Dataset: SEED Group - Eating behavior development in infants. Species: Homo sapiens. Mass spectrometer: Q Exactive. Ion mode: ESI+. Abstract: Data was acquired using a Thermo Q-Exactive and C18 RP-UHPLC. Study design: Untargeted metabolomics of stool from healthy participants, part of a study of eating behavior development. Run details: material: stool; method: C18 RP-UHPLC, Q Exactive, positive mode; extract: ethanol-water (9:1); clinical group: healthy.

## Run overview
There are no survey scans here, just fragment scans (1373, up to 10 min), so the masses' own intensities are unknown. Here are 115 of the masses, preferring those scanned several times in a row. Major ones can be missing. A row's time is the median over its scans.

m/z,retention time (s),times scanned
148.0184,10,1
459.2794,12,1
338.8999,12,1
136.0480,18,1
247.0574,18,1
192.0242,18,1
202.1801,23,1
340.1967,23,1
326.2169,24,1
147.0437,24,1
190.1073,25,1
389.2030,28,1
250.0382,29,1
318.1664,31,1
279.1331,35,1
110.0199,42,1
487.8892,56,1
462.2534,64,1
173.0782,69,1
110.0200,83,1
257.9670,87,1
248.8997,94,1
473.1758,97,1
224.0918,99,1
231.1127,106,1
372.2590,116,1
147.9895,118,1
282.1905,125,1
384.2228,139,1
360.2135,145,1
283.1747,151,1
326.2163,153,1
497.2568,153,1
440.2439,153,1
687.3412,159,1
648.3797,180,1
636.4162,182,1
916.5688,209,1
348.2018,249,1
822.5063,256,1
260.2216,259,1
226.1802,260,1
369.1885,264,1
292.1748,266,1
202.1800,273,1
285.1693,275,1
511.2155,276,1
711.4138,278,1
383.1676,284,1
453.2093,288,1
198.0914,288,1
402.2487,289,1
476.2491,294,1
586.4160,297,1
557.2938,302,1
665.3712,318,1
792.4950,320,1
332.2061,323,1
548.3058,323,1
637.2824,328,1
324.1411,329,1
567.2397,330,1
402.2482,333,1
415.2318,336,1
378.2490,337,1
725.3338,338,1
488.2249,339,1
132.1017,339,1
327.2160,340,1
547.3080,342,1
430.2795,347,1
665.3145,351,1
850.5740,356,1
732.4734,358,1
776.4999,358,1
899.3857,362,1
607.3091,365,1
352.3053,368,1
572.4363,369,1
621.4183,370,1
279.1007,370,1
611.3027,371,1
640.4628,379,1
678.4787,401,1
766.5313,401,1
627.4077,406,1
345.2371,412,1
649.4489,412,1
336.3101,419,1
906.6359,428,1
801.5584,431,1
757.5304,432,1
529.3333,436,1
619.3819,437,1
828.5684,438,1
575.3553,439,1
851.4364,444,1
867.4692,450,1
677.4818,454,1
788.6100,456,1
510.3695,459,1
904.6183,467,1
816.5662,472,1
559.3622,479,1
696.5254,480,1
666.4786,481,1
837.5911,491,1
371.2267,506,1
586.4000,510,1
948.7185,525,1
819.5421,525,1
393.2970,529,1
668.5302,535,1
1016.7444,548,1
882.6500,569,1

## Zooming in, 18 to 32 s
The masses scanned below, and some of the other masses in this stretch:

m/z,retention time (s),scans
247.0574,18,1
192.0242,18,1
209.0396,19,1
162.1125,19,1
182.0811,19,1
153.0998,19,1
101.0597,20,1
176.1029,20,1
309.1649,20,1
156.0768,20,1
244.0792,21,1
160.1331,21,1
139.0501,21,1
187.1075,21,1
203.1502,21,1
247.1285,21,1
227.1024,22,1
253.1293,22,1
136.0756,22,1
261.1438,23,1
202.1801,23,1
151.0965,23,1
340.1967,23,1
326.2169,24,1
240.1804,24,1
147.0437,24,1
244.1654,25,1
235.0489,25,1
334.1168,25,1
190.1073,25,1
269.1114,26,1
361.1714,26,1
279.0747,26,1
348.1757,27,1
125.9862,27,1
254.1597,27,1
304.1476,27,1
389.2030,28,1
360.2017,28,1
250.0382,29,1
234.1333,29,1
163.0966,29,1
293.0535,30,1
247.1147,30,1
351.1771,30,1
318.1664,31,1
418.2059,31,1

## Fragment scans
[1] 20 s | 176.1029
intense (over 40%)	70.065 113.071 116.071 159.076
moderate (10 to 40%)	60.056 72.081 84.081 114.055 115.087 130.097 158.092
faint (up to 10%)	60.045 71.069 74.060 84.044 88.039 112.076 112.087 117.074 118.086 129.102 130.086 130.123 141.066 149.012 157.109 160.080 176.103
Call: C6H13N3O3, [M+H]+: Citrulline or an isomer (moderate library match). NC(=O)NCCCC(N)C(=O)O.
Peak assignments:
- 70.065 C4H8N+
- 113.071 C5H9N2O+ (CH5NO2 lost)
- 114.055 C5H8NO2+ (CH6N2O lost)
- 115.087 C5H11N2O+ (CH3NO2 lost)
- 116.071 C5H10NO2+ (CH4N2O lost)
- 130.097 C5H12N3O+ (CH2O2 lost)
- 141.066 C6H9N2O2+ (H2O + NH3 lost)
- 159.076 C6H11N2O3+ (NH3 lost)
- 176.103 C6H14N3O3+ (precursor)

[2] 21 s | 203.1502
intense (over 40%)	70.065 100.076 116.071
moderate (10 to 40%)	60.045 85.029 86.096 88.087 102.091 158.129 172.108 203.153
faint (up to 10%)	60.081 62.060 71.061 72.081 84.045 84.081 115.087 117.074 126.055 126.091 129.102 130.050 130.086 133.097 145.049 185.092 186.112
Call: Ion C8H19N4O2+, likely [M+H]+ of C8H18N4O2; structure open. Likely class: Carboxylic acids and derivatives.
Peak assignments:
- 60.045 C2H6NO+
- 60.081 C3H10N+
- 62.060 C2H8NO+
- 70.065 C4H8N+
- 71.061 C3H7N2+
- 72.081 C4H10N+
- 84.045 C4H6NO+
- 84.081 C5H10N+
- 85.029 C4H5O2+
- 86.096 C5H12N+
- 88.087 C3H10N3+
- 100.076 C5H10NO+
- 102.091 C5H12NO+
- 115.087 C5H11N2O+ (C3H8N2O lost)
- 116.071 C5H10NO2+ (C3H9N3 lost)
- 126.091 C7H12NO+ (CH7N3O lost)
- 129.102 C6H13N2O+ (C2H6N2O lost)
- 158.129 C7H16N3O+ (CH3NO lost)
- 172.108 C7H14N3O2+ (CH5N lost)
Possible structures for C8H18N4O2 [M+H]+ (probability):
- Symmetric dimethylarginine, CN=C(NC)NCCCC(N)C(=O)O: 0.24
- something else: 0.76

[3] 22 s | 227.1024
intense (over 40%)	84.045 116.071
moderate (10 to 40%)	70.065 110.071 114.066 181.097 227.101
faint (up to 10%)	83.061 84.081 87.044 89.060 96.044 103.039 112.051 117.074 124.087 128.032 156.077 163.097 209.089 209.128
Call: Composition C10H15N2O4+; not identified further. Likely class: Carboxylic acids and derivatives.
Peak assignments:
- 70.065 C4H8N+
- 83.061 C4H7N2+
- 84.045 C4H6NO+
- 84.081 C5H10N+
- 87.044 C4H7O2+
- 103.039 C4H7O3+
- 116.071 C5H10NO2+
- 181.097 C9H13N2O2+ (CH2O2 lost)
- 227.101 C10H15N2O4+ (precursor)

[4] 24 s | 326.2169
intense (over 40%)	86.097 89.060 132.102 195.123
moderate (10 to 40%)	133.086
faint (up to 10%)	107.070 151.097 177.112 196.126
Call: Ion formula probably C14H32NO7+. Another ion of the same compound would help confirm this.
Peak assignments:
- 86.097 C5H12N+
- 89.060 C4H9O2+
- 107.070 C4H11O3+
- 132.102 C6H14NO2+
- 151.097 C6H15O4+
- 195.123 C8H19O5+

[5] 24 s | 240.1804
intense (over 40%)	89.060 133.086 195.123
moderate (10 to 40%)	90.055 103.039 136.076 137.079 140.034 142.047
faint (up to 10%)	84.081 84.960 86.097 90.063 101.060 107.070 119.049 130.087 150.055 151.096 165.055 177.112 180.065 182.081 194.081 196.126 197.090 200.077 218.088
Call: Ion C10H26NO5+, likely [M+NH4]+ of C10H22O5; structure open.
Peak assignments:
- 89.060 C4H9O2+
- 103.039 C4H7O3+
- 107.070 C4H11O3+
- 151.096 C6H15O4+ (C4H11NO lost)
- 195.123 C8H19O5+ (C2H7N lost)
Possible structures for C10H22O5 [M+NH4]+ (probability):
- 3,6,9,12-Tetraoxatetradecan-1-ol, CCOCCOCCOCCOCCO: 0.32
- something else: 0.68

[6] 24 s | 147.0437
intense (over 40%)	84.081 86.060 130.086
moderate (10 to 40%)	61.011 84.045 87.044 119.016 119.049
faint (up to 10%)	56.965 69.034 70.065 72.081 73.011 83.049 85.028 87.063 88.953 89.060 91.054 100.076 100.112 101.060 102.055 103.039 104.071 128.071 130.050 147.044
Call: Precursor loses CO to 119.049. Small ions: 100.076 C5H10NO+, 86.060 C4H8NO+, 84.081 C5H10N+, 84.045 C4H6NO+, 83.049 C5H7O+. Commonly read as 84.081 (lysine or pipecolate immonium), 84.045 (glutamate or glutamine fragment), though other structures fit.

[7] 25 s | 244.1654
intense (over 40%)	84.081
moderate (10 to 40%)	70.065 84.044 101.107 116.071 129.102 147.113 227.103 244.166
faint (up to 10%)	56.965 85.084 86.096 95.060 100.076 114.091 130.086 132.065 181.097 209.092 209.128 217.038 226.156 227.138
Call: Tentative: Lysylproline (C11H21N3O3, [M+H]+), NCCCCC(N)C(=O)N1CCCC1C(=O)O, or a close isomer.
Peak assignments:
- 70.065 C4H8N+
- 84.044 C4H6NO+
- 84.081 C5H10N+
- 86.096 C5H12N+
- 100.076 C5H10NO+
- 101.107 C5H13N2+
- 116.071 C5H10NO2+
- 129.102 C6H13N2O+
- 130.086 C6H12NO2+
- 147.113 C6H15N2O2+ (C5H7NO lost)
- 209.128 C11H17N2O2+ (H2O + NH3 lost)
- 226.156 C11H20N3O2+ (H2O lost)
- 227.138 C11H19N2O3+ (NH3 lost)
- 244.166 C11H22N3O3+ (precursor)

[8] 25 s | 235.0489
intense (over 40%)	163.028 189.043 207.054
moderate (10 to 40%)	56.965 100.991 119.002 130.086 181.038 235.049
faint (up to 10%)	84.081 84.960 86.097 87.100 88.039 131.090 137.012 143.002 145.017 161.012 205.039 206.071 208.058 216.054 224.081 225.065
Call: Reads as metal adduct ion.

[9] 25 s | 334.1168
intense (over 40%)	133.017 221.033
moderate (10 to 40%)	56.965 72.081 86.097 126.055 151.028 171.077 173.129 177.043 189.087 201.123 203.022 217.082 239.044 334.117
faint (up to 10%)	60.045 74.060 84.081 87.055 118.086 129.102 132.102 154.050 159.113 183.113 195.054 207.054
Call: Reads as calcium adduct ion (CaC12H24NO7+).

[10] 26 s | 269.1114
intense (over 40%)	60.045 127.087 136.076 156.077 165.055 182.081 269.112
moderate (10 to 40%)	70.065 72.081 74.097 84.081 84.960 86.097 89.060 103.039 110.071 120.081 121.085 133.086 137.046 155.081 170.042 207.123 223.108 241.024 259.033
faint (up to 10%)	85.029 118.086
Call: Tentatively Ser-Tyr, NC(CO)C(=O)NC(Cc1ccc(O)cc1)C(=O)O or a related isomer (C12H16N2O5, [M+H]+).
Peak assignments:
- 60.045 C2H6NO+
- 70.065 C4H8N+
- 72.081 C4H10N+
- 74.097 C4H12N+
- 84.081 C5H10N+
- 85.029 C4H5O2+
- 86.097 C5H12N+
- 89.060 C4H9O2+
- 103.039 C4H7O3+
- 118.086 C5H12NO2+
- 120.081 C8H10N+
- 127.087 C6H11N2O+
- 136.076 C8H10NO+
- 155.081 C7H11N2O2+
- 165.055 C9H9O3+
- 182.081 C9H12NO3+ (C3H5NO2 lost)
- 223.108 C11H15N2O3+ (CH2O2 lost)
- 269.112 C12H17N2O5+ (precursor)

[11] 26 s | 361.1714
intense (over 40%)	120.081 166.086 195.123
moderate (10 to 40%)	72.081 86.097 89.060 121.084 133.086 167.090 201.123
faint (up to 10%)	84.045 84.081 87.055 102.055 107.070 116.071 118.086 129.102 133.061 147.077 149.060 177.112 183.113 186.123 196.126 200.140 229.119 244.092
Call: Ion C14H25N4O7+, likely [M+H]+ of C14H24N4O7; structure open. This scan alone may not settle the call.
Peak assignments:
- 72.081 C4H10N+
- 84.045 C4H6NO+
- 84.081 C5H10N+
- 86.097 C5H12N+
- 89.060 C4H9O2+
- 102.055 C4H8NO2+
- 107.070 C4H11O3+
- 120.081 C8H10N+
- 129.102 C6H13N2O+
- 166.086 C9H12NO2+
- 195.123 C8H19O5+
- 201.123 C9H17N2O3+
- 229.119 C10H17N2O4+
Possible structures for C14H24N4O7 [M+H]+ (probability):
- Glu-Val-Asn, CC(C)C(NC(=O)C(N)CCC(=O)O)C(=O)NC(CC(N)=O)C(=O)O: 0.08
- Glu-Asn-Val, CC(C)C(NC(=O)C(CC(N)=O)NC(=O)C(N)CCC(=O)O)C(=O)O: 0.03
- something else: 0.89

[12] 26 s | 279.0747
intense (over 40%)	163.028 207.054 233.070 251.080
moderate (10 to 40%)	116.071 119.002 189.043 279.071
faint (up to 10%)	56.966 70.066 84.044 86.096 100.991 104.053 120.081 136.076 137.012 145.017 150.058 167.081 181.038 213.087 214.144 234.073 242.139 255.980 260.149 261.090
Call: Precursor loses CO to 251.080, CH2O2 to 233.070. Small ions: 136.076 C8H10NO+, 120.081 C8H10N+, 116.071 C5H10NO2+, 84.044 C4H6NO+.

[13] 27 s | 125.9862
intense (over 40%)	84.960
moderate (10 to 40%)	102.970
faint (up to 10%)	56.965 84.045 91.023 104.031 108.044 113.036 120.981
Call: Reads as calcium adduct ion (CaC3H4NO2+).

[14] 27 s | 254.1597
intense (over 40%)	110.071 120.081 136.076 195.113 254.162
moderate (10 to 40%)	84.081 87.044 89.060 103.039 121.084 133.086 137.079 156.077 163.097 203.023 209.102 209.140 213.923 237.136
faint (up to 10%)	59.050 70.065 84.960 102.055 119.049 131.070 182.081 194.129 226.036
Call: Ion formula probably C11H20N5O2+. This scan alone may not settle the call.
Peak assignments:
- 59.050 C3H7O+
- 70.065 C4H8N+
- 84.081 C5H10N+
- 87.044 C4H7O2+
- 102.055 C4H8NO2+
- 110.071 C5H8N3+
- 119.049 C8H7O+
- 120.081 C8H10N+
- 136.076 C8H10NO+
- 156.077 C6H10N3O2+ (C5H10N2 lost)
- 194.129 C10H16N3O+ (CH4N2O lost)
- 195.113 C10H15N2O2+ (CH5N3 lost)
- 209.102 C9H13N4O2+ (C2H7N lost)
- 209.140 C10H17N4O+ (CH3NO lost)
- 254.162 C11H20N5O2+ (precursor)
Possible structures for C11H19N5O2 [M+H]+ (probability):
- Verpacamide A, NC(N)=NCCCC1NC(=O)C2CCCN2C1=O: 0.25
- something else: 0.75

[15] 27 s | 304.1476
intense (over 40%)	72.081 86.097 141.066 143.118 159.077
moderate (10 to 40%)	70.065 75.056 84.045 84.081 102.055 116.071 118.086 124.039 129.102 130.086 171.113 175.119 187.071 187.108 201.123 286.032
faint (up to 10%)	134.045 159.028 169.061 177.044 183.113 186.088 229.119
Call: Ion C12H22N3O6+, likely [M+H]+ of C12H21N3O6; structure open.
Peak assignments:
- 70.065 C4H8N+
- 72.081 C4H10N+
- 75.056 C2H7N2O+
- 84.045 C4H6NO+
- 84.081 C5H10N+
- 86.097 C5H12N+
- 102.055 C4H8NO2+
- 116.071 C5H10NO2+
- 118.086 C5H12NO2+
- 124.039 C6H6NO2+
- 129.102 C6H13N2O+
- 130.086 C6H12NO2+
- 134.045 C4H8NO4+
- 141.066 C6H9N2O2+
- 143.118 C7H15N2O+
- 159.077 C6H11N2O3+
- 169.061 C7H9N2O3+
- 171.113 C8H15N2O2+
- 183.113 C9H15N2O2+
- 186.088 C7H12N3O3+
- 187.071 C7H11N2O4+
- 187.108 C8H15N2O3+
- 201.123 C9H17N2O3+
- 229.119 C10H17N2O4+ (C2H5NO2 lost)

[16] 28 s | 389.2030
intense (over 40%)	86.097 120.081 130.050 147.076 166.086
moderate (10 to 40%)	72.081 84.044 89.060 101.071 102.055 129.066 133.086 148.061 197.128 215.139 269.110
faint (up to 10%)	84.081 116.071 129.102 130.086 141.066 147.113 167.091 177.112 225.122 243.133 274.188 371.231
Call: Ion C16H29N4O7+, likely [M+H]+ of C16H28N4O7; structure open.
Peak assignments:
- 72.081 C4H10N+
- 84.044 C4H6NO+
- 84.081 C5H10N+
- 86.097 C5H12N+
- 89.060 C4H9O2+
- 101.071 C4H9N2O+
- 102.055 C4H8NO2+
- 116.071 C5H10NO2+
- 120.081 C8H10N+
- 129.066 C5H9N2O2+
- 129.102 C6H13N2O+
- 130.050 C5H8NO3+
- 130.086 C6H12NO2+
- 141.066 C6H9N2O2+
- 147.076 C5H11N2O3+
- 147.113 C6H15N2O2+
- 148.061 C5H10NO4+
- 166.086 C9H12NO2+
- 197.128 C10H17N2O2+
- 215.139 C10H19N2O3+
- 225.122 C11H17N2O3+
- 243.133 C11H19N2O4+
- 269.110 C7H17N4O7+
Possible structures for C16H28N4O7 [M+H]+ (probability):
- Glu-Leu-Gln, CC(C)CC(NC(=O)C(N)CCC(=O)O)C(=O)NC(CCC(N)=O)C(=O)O: 0.15
- something else: 0.85

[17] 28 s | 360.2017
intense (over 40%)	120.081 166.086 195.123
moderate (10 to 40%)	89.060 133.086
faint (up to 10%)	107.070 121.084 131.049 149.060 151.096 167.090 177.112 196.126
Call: Formula candidates: C17H30NO7+ 0.86. Under C17H30NO7+: fragments: 195.123 C8H19O5+, 166.086 C9H12NO2+, 89.060 C4H9O2+.

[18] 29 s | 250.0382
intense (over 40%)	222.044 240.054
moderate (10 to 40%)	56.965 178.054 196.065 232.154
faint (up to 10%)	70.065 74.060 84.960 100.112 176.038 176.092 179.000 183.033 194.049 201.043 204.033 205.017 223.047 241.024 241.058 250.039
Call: Reads as calcium adduct ion (CaC10H12NO4+).

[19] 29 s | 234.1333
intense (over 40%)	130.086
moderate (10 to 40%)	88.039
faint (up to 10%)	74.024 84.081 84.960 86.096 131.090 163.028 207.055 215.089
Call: Ion C10H20NO5+, likely [M+H]+ of C10H19NO5; structure open. Likely class: Carboxylic acids and derivatives.
Peak assignments:
- 84.081 C5H10N+
- 88.039 C3H6NO2+
- 130.086 C6H12NO2+

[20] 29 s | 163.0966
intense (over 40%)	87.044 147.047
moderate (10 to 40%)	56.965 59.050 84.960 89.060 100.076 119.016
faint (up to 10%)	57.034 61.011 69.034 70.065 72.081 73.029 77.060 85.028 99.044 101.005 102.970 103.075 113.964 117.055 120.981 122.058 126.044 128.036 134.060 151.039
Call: Ion C7H15O4+, likely [M+H]+ of C7H14O4; structure open.
Peak assignments:
- 59.050 C3H7O+
- 69.034 C4H5O+
- 85.028 C4H5O2+
- 87.044 C4H7O2+ (C3H8O2 lost)
- 89.060 C4H9O2+ (C3H6O2 lost)
- 103.075 C5H11O2+ (C2H4O2 lost)
- 117.055 C5H9O3+ (C2H6O lost)

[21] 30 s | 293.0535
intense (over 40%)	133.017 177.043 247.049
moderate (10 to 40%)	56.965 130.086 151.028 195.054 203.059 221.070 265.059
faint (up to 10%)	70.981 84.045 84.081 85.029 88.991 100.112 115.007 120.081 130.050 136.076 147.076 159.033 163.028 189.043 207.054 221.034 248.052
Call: Reads as calcium adduct ion (CaC9H17O8+).

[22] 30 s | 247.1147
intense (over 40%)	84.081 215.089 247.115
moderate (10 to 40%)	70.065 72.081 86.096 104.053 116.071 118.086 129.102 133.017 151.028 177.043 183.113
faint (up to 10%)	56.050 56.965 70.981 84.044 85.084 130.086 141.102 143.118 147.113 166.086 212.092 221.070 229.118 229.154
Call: Precursor loses CH4O to 215.089. Small ions: 143.118 C7H15N2O+, 130.086 C6H12NO2+, 118.086 C5H12NO2+, 116.071 C5H10NO2+, 86.096 C5H12N+, 84.081 C5H10N+, 84.044 C4H6NO+. Commonly read as 86.096 (leucine or isoleucine immonium), 84.081 (lysine or pipecolate immonium), though other structures fit.

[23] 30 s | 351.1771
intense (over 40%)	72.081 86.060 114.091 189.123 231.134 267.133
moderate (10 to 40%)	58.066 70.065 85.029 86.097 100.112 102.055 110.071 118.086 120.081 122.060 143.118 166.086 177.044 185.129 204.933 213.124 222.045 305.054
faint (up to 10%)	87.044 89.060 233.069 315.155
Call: Ion C14H27N2O8+, likely [M+H]+ of C14H26N2O8; structure open.
Peak assignments:
- 58.066 C3H8N+
- 70.065 C4H8N+
- 72.081 C4H10N+
- 85.029 C4H5O2+
- 86.060 C4H8NO+
- 86.097 C5H12N+
- 87.044 C4H7O2+
- 89.060 C4H9O2+
- 100.112 C6H14N+
- 102.055 C4H8NO2+
- 114.091 C6H12NO+
- 118.086 C5H12NO2+
- 120.081 C8H10N+
- 122.060 C7H8NO+
- 143.118 C7H15N2O+
- 166.086 C9H12NO2+
- 185.129 C9H17N2O2+
- 189.123 C8H17N2O3+
- 213.124 C10H17N2O3+
- 231.134 C10H19N2O4+
- 267.133 C13H19N2O4+
- 315.155 C14H23N2O6+ (2 H2O lost)

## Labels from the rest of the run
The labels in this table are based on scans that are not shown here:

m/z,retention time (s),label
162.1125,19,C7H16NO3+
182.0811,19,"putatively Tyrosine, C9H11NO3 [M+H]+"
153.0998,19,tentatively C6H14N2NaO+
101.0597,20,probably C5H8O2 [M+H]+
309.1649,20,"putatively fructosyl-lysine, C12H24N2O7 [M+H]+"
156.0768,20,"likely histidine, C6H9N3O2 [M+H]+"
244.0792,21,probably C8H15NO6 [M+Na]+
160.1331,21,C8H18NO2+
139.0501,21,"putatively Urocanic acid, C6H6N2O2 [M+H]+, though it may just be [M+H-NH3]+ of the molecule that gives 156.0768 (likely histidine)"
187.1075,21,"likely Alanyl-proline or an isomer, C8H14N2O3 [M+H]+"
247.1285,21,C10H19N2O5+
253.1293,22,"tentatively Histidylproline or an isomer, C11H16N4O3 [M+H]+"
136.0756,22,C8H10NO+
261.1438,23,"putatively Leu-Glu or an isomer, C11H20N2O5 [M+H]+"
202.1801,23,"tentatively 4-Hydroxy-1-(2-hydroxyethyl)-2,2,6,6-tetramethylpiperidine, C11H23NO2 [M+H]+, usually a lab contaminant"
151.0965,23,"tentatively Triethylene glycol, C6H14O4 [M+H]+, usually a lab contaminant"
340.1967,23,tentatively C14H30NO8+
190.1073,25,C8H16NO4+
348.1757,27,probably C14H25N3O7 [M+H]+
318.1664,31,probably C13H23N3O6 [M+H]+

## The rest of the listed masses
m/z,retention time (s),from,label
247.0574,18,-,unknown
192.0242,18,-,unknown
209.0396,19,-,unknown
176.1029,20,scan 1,"tentatively Citrulline or an isomer, C6H13N3O3 [M+H]+"
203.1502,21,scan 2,probably C8H18N4O2 [M+H]+
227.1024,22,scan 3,C10H15N2O4+
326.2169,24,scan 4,tentatively C14H32NO7+
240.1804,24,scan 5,probably C10H22O5 [M+NH4]+
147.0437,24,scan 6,unknown
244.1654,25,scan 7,"tentatively Lysylproline or an isomer, C11H21N3O3 [M+H]+"
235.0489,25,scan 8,probably a metal adduct ion
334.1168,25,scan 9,probably a calcium adduct ion
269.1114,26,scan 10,"tentatively Ser-Tyr or an isomer, C12H16N2O5 [M+H]+"
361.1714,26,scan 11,probably C14H24N4O7 [M+H]+
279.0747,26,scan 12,unknown
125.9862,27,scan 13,probably a calcium adduct ion
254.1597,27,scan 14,tentatively C11H20N5O2+
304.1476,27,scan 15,probably C12H21N3O6 [M+H]+
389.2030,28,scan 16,probably C16H28N4O7 [M+H]+
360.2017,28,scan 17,unknown
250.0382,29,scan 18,probably a calcium adduct ion
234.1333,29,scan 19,probably C10H19NO5 [M+H]+
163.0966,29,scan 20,probably C7H14O4 [M+H]+
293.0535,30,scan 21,probably a calcium adduct ion
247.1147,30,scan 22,unknown
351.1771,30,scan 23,probably C14H26N2O8 [M+H]+
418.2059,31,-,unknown